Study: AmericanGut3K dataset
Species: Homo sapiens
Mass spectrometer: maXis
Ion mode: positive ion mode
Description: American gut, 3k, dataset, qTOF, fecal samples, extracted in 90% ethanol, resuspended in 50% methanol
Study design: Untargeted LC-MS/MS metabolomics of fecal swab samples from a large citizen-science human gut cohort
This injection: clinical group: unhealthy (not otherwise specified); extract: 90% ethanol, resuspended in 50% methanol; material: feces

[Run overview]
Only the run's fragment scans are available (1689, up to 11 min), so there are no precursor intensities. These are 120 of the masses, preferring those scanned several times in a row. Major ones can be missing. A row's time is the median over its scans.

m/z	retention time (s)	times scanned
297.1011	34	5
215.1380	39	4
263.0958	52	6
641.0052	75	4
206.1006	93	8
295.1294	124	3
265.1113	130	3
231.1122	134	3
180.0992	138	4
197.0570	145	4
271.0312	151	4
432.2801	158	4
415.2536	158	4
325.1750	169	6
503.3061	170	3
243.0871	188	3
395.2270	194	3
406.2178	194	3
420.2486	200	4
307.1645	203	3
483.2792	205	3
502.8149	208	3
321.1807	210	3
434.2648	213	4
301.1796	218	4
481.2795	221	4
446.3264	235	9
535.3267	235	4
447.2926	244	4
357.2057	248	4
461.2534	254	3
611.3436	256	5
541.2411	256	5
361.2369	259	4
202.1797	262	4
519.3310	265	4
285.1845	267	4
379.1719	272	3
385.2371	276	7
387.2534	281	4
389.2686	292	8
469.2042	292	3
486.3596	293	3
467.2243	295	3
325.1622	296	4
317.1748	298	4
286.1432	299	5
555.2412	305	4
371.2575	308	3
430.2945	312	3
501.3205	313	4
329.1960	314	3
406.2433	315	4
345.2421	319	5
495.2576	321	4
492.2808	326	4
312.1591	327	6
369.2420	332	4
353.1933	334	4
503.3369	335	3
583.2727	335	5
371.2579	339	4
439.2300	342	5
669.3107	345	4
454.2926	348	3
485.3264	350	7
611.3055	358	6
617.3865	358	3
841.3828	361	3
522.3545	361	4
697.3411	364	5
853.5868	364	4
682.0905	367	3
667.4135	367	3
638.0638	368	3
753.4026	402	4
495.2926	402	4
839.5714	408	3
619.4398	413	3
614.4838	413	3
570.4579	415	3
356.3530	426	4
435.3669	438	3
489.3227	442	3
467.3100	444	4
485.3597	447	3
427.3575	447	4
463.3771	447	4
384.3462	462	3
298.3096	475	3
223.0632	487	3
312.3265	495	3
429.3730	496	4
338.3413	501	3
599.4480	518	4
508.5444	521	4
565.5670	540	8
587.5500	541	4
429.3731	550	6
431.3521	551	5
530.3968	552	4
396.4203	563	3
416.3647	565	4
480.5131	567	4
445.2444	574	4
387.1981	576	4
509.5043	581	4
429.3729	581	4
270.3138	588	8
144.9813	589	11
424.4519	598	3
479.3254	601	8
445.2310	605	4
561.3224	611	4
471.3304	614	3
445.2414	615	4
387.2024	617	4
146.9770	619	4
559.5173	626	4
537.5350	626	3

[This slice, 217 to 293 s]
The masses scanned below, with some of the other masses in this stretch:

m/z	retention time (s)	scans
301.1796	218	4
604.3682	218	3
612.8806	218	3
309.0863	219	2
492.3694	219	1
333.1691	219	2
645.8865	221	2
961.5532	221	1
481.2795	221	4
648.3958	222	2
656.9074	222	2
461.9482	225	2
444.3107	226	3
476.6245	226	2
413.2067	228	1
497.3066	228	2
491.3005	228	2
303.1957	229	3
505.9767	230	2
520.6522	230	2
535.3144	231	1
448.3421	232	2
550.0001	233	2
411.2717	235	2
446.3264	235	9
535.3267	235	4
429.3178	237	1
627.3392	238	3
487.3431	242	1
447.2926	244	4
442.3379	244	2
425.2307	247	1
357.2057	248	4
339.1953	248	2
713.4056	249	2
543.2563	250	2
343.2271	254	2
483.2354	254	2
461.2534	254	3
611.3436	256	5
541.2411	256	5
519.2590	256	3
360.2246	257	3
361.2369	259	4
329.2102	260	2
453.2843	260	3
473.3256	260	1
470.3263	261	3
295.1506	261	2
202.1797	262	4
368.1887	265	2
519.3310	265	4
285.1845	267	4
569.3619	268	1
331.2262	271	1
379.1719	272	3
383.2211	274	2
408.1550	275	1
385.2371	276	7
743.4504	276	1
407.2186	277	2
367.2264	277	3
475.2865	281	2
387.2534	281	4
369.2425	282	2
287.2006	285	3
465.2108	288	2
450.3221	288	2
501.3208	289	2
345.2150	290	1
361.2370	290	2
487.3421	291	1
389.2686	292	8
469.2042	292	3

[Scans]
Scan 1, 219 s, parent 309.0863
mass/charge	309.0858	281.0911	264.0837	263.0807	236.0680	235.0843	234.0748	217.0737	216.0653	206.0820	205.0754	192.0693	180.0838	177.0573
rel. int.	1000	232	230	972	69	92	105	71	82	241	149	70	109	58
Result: [M+H]+ of C17H12N2O4, probably Flazin, O=C(O)c1cc2c([nH]c3ccccc32)c(-c2ccc(CO)o2)n1.
Peak assignments:
  205.0754 C14H9N2+ loss of C3H4O4
  216.0653 C12H10NO3+ loss of C5H3NO
  263.0807 C16H11N2O2+ loss of CH2O2
  281.0911 C16H13N2O3+ loss of CO
  309.0858 C17H13N2O4+ precursor
Candidates for C17H12N2O4 [M+H]+, with the chance of each:
  Flazin, O=C(O)c1cc2c([nH]c3ccccc32)c(-c2ccc(CO)o2)n1, p=0.79
  not listed, p=0.21

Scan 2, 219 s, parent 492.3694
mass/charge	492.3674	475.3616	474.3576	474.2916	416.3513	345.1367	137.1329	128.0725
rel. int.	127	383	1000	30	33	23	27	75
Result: Ion C29H50NO5+, likely [M+H]+ of C29H49NO5; structure open. Likely class: Steroids and steroid derivatives.
Peak assignments:
  474.3576 C29H48NO4+ loss of H2O
  492.3674 C29H50NO5+ precursor

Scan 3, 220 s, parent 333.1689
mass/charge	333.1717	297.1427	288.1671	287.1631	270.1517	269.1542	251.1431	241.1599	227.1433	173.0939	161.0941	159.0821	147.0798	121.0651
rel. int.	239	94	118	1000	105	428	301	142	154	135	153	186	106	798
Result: Ion C19H25O5+, likely [M+H]+ of C19H24O5; structure open. A better scan would help confirm this.
Peak assignments:
  121.0651 C8H9O+
  147.0798 C10H11O+ loss of C9H14O4
  227.1433 C16H19O+ loss of C3H6O4
  251.1431 C18H19O+
  269.1542 C18H21O2+ loss of CH2O2 + H2O
  287.1631 C18H23O3+ loss of CH2O2
  333.1717 C19H25O5+ precursor

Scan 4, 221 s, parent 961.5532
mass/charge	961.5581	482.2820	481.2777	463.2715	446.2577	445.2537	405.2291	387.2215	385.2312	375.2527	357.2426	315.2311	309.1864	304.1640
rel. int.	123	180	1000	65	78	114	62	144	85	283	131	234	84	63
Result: Best ion formula, uncertain: C52H81O16+.
Peak assignments:
  315.2311 C21H31O2+
  357.2426 C23H33O3+
  375.2527 C23H35O4+
  387.2215 C16H35O10+
  445.2537 C33H33O+
  481.2777 C26H41O8+
  961.5581 C52H81O16+ precursor

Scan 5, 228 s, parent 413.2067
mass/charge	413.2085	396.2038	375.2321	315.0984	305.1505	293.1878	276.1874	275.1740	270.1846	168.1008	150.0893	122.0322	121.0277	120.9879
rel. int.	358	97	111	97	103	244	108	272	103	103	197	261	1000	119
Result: Best ion formula, uncertain: C23H29N2O5+. A better scan would help confirm this.
Peak assignments:
  121.0277 C7H5O2+
  168.1008 C9H14NO2+
  270.1846 C18H24NO+ loss of C5H5NO4
  275.1740 C16H23N2O2+ loss of C7H6O3
  276.1874 C21H24+•
  293.1878 C21H25O+ loss of C2H4N2O4
  305.1505 C16H21N2O4+ loss of C7H8O
  315.0984 C16H15N2O5+ loss of C7H14
  413.2085 C23H29N2O5+ precursor

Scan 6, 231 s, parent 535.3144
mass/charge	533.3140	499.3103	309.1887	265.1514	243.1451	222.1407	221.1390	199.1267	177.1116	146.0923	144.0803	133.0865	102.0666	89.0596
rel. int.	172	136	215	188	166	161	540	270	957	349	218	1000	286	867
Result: Fragments with one fitting formula: 144.0803 C10H10N+, 133.0865 C6H13O3+, 89.0596 C4H9O2+. No formula scored well. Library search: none.

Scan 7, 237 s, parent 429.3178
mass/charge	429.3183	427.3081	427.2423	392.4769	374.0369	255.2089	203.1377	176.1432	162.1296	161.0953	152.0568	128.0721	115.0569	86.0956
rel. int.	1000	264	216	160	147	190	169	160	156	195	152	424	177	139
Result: Fragments with one fitting formula: 86.0956 C5H12N+. No formula scored well. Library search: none.

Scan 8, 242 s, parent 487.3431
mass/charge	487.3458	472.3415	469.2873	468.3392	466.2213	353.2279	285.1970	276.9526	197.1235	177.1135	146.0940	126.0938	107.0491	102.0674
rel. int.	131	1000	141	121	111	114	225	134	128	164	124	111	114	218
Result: No formula scored well. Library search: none.

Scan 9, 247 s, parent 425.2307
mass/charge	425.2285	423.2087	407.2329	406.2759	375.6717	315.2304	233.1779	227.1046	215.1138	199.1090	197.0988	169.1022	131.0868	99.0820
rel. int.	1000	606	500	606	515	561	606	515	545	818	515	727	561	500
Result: Best ion formula, uncertain: C24H34NaO5+.

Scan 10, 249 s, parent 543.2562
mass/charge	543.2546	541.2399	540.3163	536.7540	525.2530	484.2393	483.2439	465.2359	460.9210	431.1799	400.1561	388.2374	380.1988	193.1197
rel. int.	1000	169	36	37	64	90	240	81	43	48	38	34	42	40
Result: Best ion formula, uncertain: C28H40NaO9+. A better scan would help confirm this.

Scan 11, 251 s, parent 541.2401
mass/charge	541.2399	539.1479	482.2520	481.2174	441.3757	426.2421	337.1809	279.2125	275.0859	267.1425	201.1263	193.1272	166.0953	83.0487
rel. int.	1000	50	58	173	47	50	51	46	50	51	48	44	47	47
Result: Best ion formula, uncertain: C28H38NaO9+.

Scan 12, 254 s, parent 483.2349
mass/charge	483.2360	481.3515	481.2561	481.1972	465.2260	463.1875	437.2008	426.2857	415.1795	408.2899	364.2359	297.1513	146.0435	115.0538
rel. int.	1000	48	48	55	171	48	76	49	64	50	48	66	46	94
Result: Best ion formula, uncertain: C26H36NaO7+. This ion alone may not settle the call.

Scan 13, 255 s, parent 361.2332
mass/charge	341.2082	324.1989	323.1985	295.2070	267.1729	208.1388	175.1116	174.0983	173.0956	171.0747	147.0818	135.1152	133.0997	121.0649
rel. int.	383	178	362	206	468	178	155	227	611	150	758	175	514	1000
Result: Fragments with one fitting formula: 121.0649 C8H9O+. No formula scored well. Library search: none.

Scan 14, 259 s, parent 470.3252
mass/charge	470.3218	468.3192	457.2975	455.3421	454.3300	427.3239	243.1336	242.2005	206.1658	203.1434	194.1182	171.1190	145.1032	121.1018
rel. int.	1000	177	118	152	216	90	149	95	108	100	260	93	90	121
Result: Fragments with one fitting formula: 121.1018 C9H13+. No formula scored well. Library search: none.

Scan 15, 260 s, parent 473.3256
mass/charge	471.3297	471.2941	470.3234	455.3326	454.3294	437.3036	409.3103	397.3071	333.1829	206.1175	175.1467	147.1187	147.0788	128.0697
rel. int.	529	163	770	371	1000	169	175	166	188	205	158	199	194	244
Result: Best ion formula, uncertain: C29H45O5+. Much of the strong signal is not assigned to this ion.

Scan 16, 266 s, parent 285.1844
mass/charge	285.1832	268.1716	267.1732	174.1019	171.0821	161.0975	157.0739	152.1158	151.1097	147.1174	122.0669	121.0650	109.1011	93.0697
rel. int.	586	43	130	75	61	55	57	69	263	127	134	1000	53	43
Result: [M+H]+ of C19H24O2; a weak lead is Androsta-1,4-Dien-3,17-Dione, CC12C=CC(=O)C=C1CCC1C2CCC2(C)C(=O)CCC12 or something close to it. A better scan would help confirm this.
Peak assignments:
  93.0697 C7H9+ loss of C12H16O2
  109.1011 C8H13+ loss of C11H12O2
  121.0650 C8H9O+ loss of C11H16O
  147.1174 C11H15+ loss of C8H10O2
  267.1732 C19H23O+ loss of H2O
  285.1832 C19H25O2+ precursor
Candidates for C19H24O2 [M+H]+, with the chance of each:
  Androsta-1,4-Dien-3,17-Dione, CC12C=CC(=O)C=C1CCC1C2CCC2(C)C(=O)CCC12, p=0.32
  CC12C=CC(=O)C=C1CCC1C2CCC2(C)C(O)=CCC12, p=0.13
  CC12CCC3C(CCC4=CC(=O)C=CC43C)C1CC(=O)C2, p=0.08
  CC12C=CC(=O)C=C1CCC1C3CC=CC3(CO)CCC12, p=0.08
  not listed, p=0.39

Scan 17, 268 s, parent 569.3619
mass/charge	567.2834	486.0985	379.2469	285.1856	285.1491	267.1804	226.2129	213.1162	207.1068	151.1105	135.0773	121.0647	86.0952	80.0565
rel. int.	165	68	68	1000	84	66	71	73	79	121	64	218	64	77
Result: Appears at about the same time as scan 16, and together they fit one molecule, C19H24O2, as [M+H]+ there and [2M+H]+ here. That would make the ion C38H49O4+.
Peak assignments:
  121.0647 C8H9O+
  151.1105 C10H15O+
  285.1491 C18H21O3+
  285.1856 C19H25O2+

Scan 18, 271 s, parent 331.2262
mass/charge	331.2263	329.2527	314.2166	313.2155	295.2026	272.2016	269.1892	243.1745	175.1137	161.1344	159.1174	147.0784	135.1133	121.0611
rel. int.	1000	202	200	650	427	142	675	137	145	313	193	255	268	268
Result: Composition C21H31O3+; not identified further.

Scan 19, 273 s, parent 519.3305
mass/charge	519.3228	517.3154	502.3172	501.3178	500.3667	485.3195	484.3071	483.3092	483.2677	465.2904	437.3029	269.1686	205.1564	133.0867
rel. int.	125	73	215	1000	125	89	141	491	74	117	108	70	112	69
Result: Ion C30H47O7+, likely [M+H]+ of C30H46O7; structure open.
Peak assignments:
  437.3029 C29H41O3+
  483.3092 C30H43O5+ loss of 2 H2O
  501.3178 C30H45O6+ loss of H2O
Candidates for C30H46O7 [M+H]+, with the chance of each:
  Ganoderic Acid C2, CC(CC(=O)CC(C)C1CC(O)C2(C)C3=C(C(=O)CC12C)C1(C)CCC(O)C(C)(C)C1CC3O)C(=O)O, p=0.17
  not listed, p=0.83

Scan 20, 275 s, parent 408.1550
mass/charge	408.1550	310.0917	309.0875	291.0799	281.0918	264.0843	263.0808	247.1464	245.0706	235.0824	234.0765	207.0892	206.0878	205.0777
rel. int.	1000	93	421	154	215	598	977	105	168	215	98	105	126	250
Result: Ion C22H22N3O5+, likely [M+H]+ of C22H21N3O5; structure open. A better scan would help confirm this.
Peak assignments:
  207.0892 C11H13NO3+•
  234.0765 C12H12NO4+ loss of C10H10N2O
  235.0824 C12H13NO4+•
  245.0706 C16H9N2O+ loss of C6H13NO4
  247.1464 C19H19+ loss of C3H3N3O5
  263.0808 C16H11N2O2+ loss of C6H11NO3
  281.0918 C16H13N2O3+ loss of C6H9NO2
  309.0875 C17H13N2O4+ loss of C5H9NO
  408.1550 C22H22N3O5+ precursor

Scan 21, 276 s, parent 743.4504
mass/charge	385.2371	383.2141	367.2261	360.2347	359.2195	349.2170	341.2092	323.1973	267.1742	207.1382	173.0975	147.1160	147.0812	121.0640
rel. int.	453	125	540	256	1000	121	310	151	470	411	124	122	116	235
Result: Fragments with one fitting formula: 147.1160 C11H15+. No formula scored well. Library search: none.

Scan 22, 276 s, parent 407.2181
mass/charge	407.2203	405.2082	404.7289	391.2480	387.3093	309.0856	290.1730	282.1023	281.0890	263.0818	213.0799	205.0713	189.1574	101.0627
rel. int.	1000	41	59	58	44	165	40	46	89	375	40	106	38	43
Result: Composition C24H32NaO4+; not identified further. This ion alone may not settle the call.

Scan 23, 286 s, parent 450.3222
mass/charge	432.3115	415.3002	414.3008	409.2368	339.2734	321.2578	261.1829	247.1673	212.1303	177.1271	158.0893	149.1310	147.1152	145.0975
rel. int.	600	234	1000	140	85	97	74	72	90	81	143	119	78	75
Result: [M+H]+ of C26H43NO5; a weak lead is Glycohyodeoxycholic acid, CC(CCC(=O)NCC(=O)O)C1CCC2C3CC(O)C4CC(O)CCC4(C)C3CCC12C or something close to it. Likely class: Steroids and steroid derivatives.
Peak assignments:
  177.1271 C12H17O+
  247.1673 C16H23O2+
  261.1829 C17H25O2+ loss of C9H19NO3
  321.2578 C24H33+
  414.3008 C26H40NO3+ loss of 2 H2O
  432.3115 C26H42NO4+ loss of H2O

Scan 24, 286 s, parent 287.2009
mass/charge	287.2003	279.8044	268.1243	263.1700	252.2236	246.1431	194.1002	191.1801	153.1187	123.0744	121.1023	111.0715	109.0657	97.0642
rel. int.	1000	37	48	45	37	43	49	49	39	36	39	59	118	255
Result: [M+H]+ of C19H26O2; a weak lead is 4-Androstene-3,17-dione, CC12CCC3C(CCC4=CC(=O)CCC43C)C1CCC2=O or something close to it.

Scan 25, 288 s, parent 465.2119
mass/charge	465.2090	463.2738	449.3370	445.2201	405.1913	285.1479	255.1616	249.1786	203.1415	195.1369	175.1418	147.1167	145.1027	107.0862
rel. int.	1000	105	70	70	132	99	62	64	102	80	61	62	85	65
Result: Best ion formula, uncertain: C24H33O9+.

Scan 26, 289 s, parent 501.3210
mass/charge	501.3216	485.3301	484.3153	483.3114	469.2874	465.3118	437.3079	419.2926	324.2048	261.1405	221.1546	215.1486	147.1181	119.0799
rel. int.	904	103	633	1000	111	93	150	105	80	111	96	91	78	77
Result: Best ion formula, uncertain: C30H45O6+.
Peak assignments:
  419.2926 C29H39O2+
  483.3114 C30H43O5+ loss of H2O
  484.3153 C30H44O5+•

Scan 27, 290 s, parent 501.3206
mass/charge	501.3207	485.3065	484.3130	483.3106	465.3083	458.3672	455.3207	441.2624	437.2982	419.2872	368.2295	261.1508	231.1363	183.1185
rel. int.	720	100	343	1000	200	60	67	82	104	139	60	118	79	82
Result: Best ion formula, uncertain: C30H45O6+.
Peak assignments:
  231.1363 C15H19O2+
  441.2624 C27H37O5+ loss of C3H8O
  483.3106 C30H43O5+ loss of H2O
  501.3207 C30H45O6+ precursor

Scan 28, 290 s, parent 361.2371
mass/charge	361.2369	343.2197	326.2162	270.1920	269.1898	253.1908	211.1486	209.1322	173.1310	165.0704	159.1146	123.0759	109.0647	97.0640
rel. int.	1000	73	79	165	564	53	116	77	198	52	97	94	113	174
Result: Ion C22H33O4+, likely [M+H]+ of C22H32O4; structure open.
Peak assignments:
  97.0640 C6H9O+
  109.0647 C7H9O+
  165.0704 C13H9+
  173.1310 C13H17+ loss of C9H16O4
  211.1486 C16H19+ loss of C6H14O4
  269.1898 C19H25O+ loss of C3H8O3
  361.2369 C22H33O4+ precursor
Candidates for C22H32O4 [M+H]+, with the chance of each:
  9alpha-hydroxy-3-oxo-23,24-bisnorchol-4-en-22-oate, CC(C(=O)O)C1CCC2C3CCC4=CC(=O)CCC4(C)C3(O)CCC12C, p=0.29
  CC12CCC(=O)C=C1CCC1C2CCC2(C)C1CCC2(CCO)C(=O)O, p=0.07
  COC1(C(=O)CO)CCC2C3CCC4=CC(=O)CCC4(C)C3CCC21C, p=0.05
  Resocortol, CCC(=O)C1(O)CCC2C3CCC4=CC(=O)CCC4(C)C3C(O)CC21C, p=0.04
  not listed, p=0.55

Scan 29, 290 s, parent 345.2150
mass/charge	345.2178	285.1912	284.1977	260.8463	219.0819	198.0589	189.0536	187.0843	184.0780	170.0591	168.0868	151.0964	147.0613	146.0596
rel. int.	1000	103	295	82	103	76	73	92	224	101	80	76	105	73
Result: Best ion formula, uncertain: C20H29N2O3+. A better scan would help confirm this.

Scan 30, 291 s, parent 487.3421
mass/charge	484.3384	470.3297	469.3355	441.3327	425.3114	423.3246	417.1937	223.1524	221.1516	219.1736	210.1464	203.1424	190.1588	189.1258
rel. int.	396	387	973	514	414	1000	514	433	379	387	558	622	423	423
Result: Composition C30H47O5+; not identified further.

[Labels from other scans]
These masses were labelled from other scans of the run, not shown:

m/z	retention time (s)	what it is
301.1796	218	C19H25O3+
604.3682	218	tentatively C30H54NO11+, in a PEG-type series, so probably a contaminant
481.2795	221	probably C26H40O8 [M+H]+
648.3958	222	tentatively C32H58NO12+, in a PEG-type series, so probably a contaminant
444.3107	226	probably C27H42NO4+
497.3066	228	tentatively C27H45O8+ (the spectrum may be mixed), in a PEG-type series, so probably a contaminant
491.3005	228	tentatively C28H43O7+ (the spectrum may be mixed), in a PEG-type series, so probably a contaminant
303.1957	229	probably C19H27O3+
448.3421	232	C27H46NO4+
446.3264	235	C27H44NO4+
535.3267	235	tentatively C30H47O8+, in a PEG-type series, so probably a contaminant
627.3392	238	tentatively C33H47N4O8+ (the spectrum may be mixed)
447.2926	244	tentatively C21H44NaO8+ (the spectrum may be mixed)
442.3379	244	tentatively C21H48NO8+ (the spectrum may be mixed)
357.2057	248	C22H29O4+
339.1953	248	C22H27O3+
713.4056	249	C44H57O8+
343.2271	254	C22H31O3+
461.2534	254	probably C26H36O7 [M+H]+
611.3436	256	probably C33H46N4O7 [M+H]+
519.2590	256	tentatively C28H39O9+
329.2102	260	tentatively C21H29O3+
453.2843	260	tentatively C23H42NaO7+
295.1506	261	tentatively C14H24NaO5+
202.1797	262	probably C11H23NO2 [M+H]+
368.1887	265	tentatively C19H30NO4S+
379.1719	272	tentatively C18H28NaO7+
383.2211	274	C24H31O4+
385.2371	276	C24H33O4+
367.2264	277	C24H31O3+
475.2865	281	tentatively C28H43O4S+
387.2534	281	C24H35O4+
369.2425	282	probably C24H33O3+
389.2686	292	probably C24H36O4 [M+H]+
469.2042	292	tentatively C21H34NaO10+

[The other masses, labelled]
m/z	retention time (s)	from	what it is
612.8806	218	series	likely a PEG-type polymer or detergent, one of a series with steps of C2H4O
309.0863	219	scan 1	likely Flazin, C17H12N2O4 [M+H]+
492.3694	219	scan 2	probably C29H49NO5 [M+H]+
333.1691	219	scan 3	probably C19H24O5 [M+H]+
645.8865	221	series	likely a PEG-type polymer or detergent, one of a series with steps of C2H4O
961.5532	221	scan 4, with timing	probably [2M+H]+ of the molecule that gives 481.2795 (C26H40O8)
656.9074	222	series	likely a PEG-type polymer or detergent, one of a series with steps of C2H4O
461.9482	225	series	likely a PEG-type polymer or detergent, one of a series with steps of C2H4O
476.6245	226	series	likely a PEG-type polymer or detergent, one of a series with steps of C2H4O
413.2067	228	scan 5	tentatively C23H29N2O5+
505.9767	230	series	likely a PEG-type polymer or detergent, one of a series with steps of C2H4O
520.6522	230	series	likely a PEG-type polymer or detergent, one of a series with steps of C2H4O
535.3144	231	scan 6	no label
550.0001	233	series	likely a PEG-type polymer or detergent, one of a series with steps of C2H4O
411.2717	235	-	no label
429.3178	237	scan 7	no label
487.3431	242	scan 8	no label
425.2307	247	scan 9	tentatively C24H34NaO5+
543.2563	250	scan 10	tentatively C28H40NaO9+
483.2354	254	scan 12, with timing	probably [M+Na]+ of the molecule that gives 461.2534 (C26H36O7)
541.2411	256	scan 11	tentatively C28H38NaO9+
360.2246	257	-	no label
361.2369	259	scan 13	no label
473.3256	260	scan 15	tentatively C29H45O5+ (the spectrum may be mixed)
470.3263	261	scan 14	no label
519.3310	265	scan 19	probably C30H46O7 [M+H]+
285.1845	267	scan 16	tentatively Androsta-1,4-Dien-3,17-Dione or an isomer, C19H24O2 [M+H]+
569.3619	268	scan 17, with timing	probably [2M+H]+ of the molecule that gives 285.1845 (tentatively Androsta-1,4-Dien-3,17-Dione or an isomer)
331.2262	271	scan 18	probably C21H31O3+
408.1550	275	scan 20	probably C22H21N3O5 [M+H]+
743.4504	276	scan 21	no label
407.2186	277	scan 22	probably C24H32NaO4+
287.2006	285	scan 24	tentatively 4-Androstene-3,17-dione or an isomer, C19H26O2 [M+H]+
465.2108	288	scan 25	tentatively C24H33O9+
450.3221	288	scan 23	tentatively Glycohyodeoxycholic acid or an isomer, C26H43NO5 [M+H]+
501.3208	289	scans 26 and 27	tentatively C30H45O6+
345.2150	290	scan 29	tentatively C20H29N2O3+
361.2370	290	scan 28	probably C22H32O4 [M+H]+
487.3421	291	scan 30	probably C30H47O5+

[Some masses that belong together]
- At 221 s, 2 masses probably come from one molecule, C26H40O8: 481.2795 [M+H]+ and 961.5532 [2M+H]+.
- At 254 s, 2 masses probably come from one molecule, C26H36O7: 461.2534 [M+H]+ and 483.2354 [M+Na]+.
- At 267 s, 2 masses probably come from one molecule, tentatively Androsta-1,4-Dien-3,17-Dione or an isomer (C19H24O2): 285.1845 [M+H]+ and 569.3619 [2M+H]+.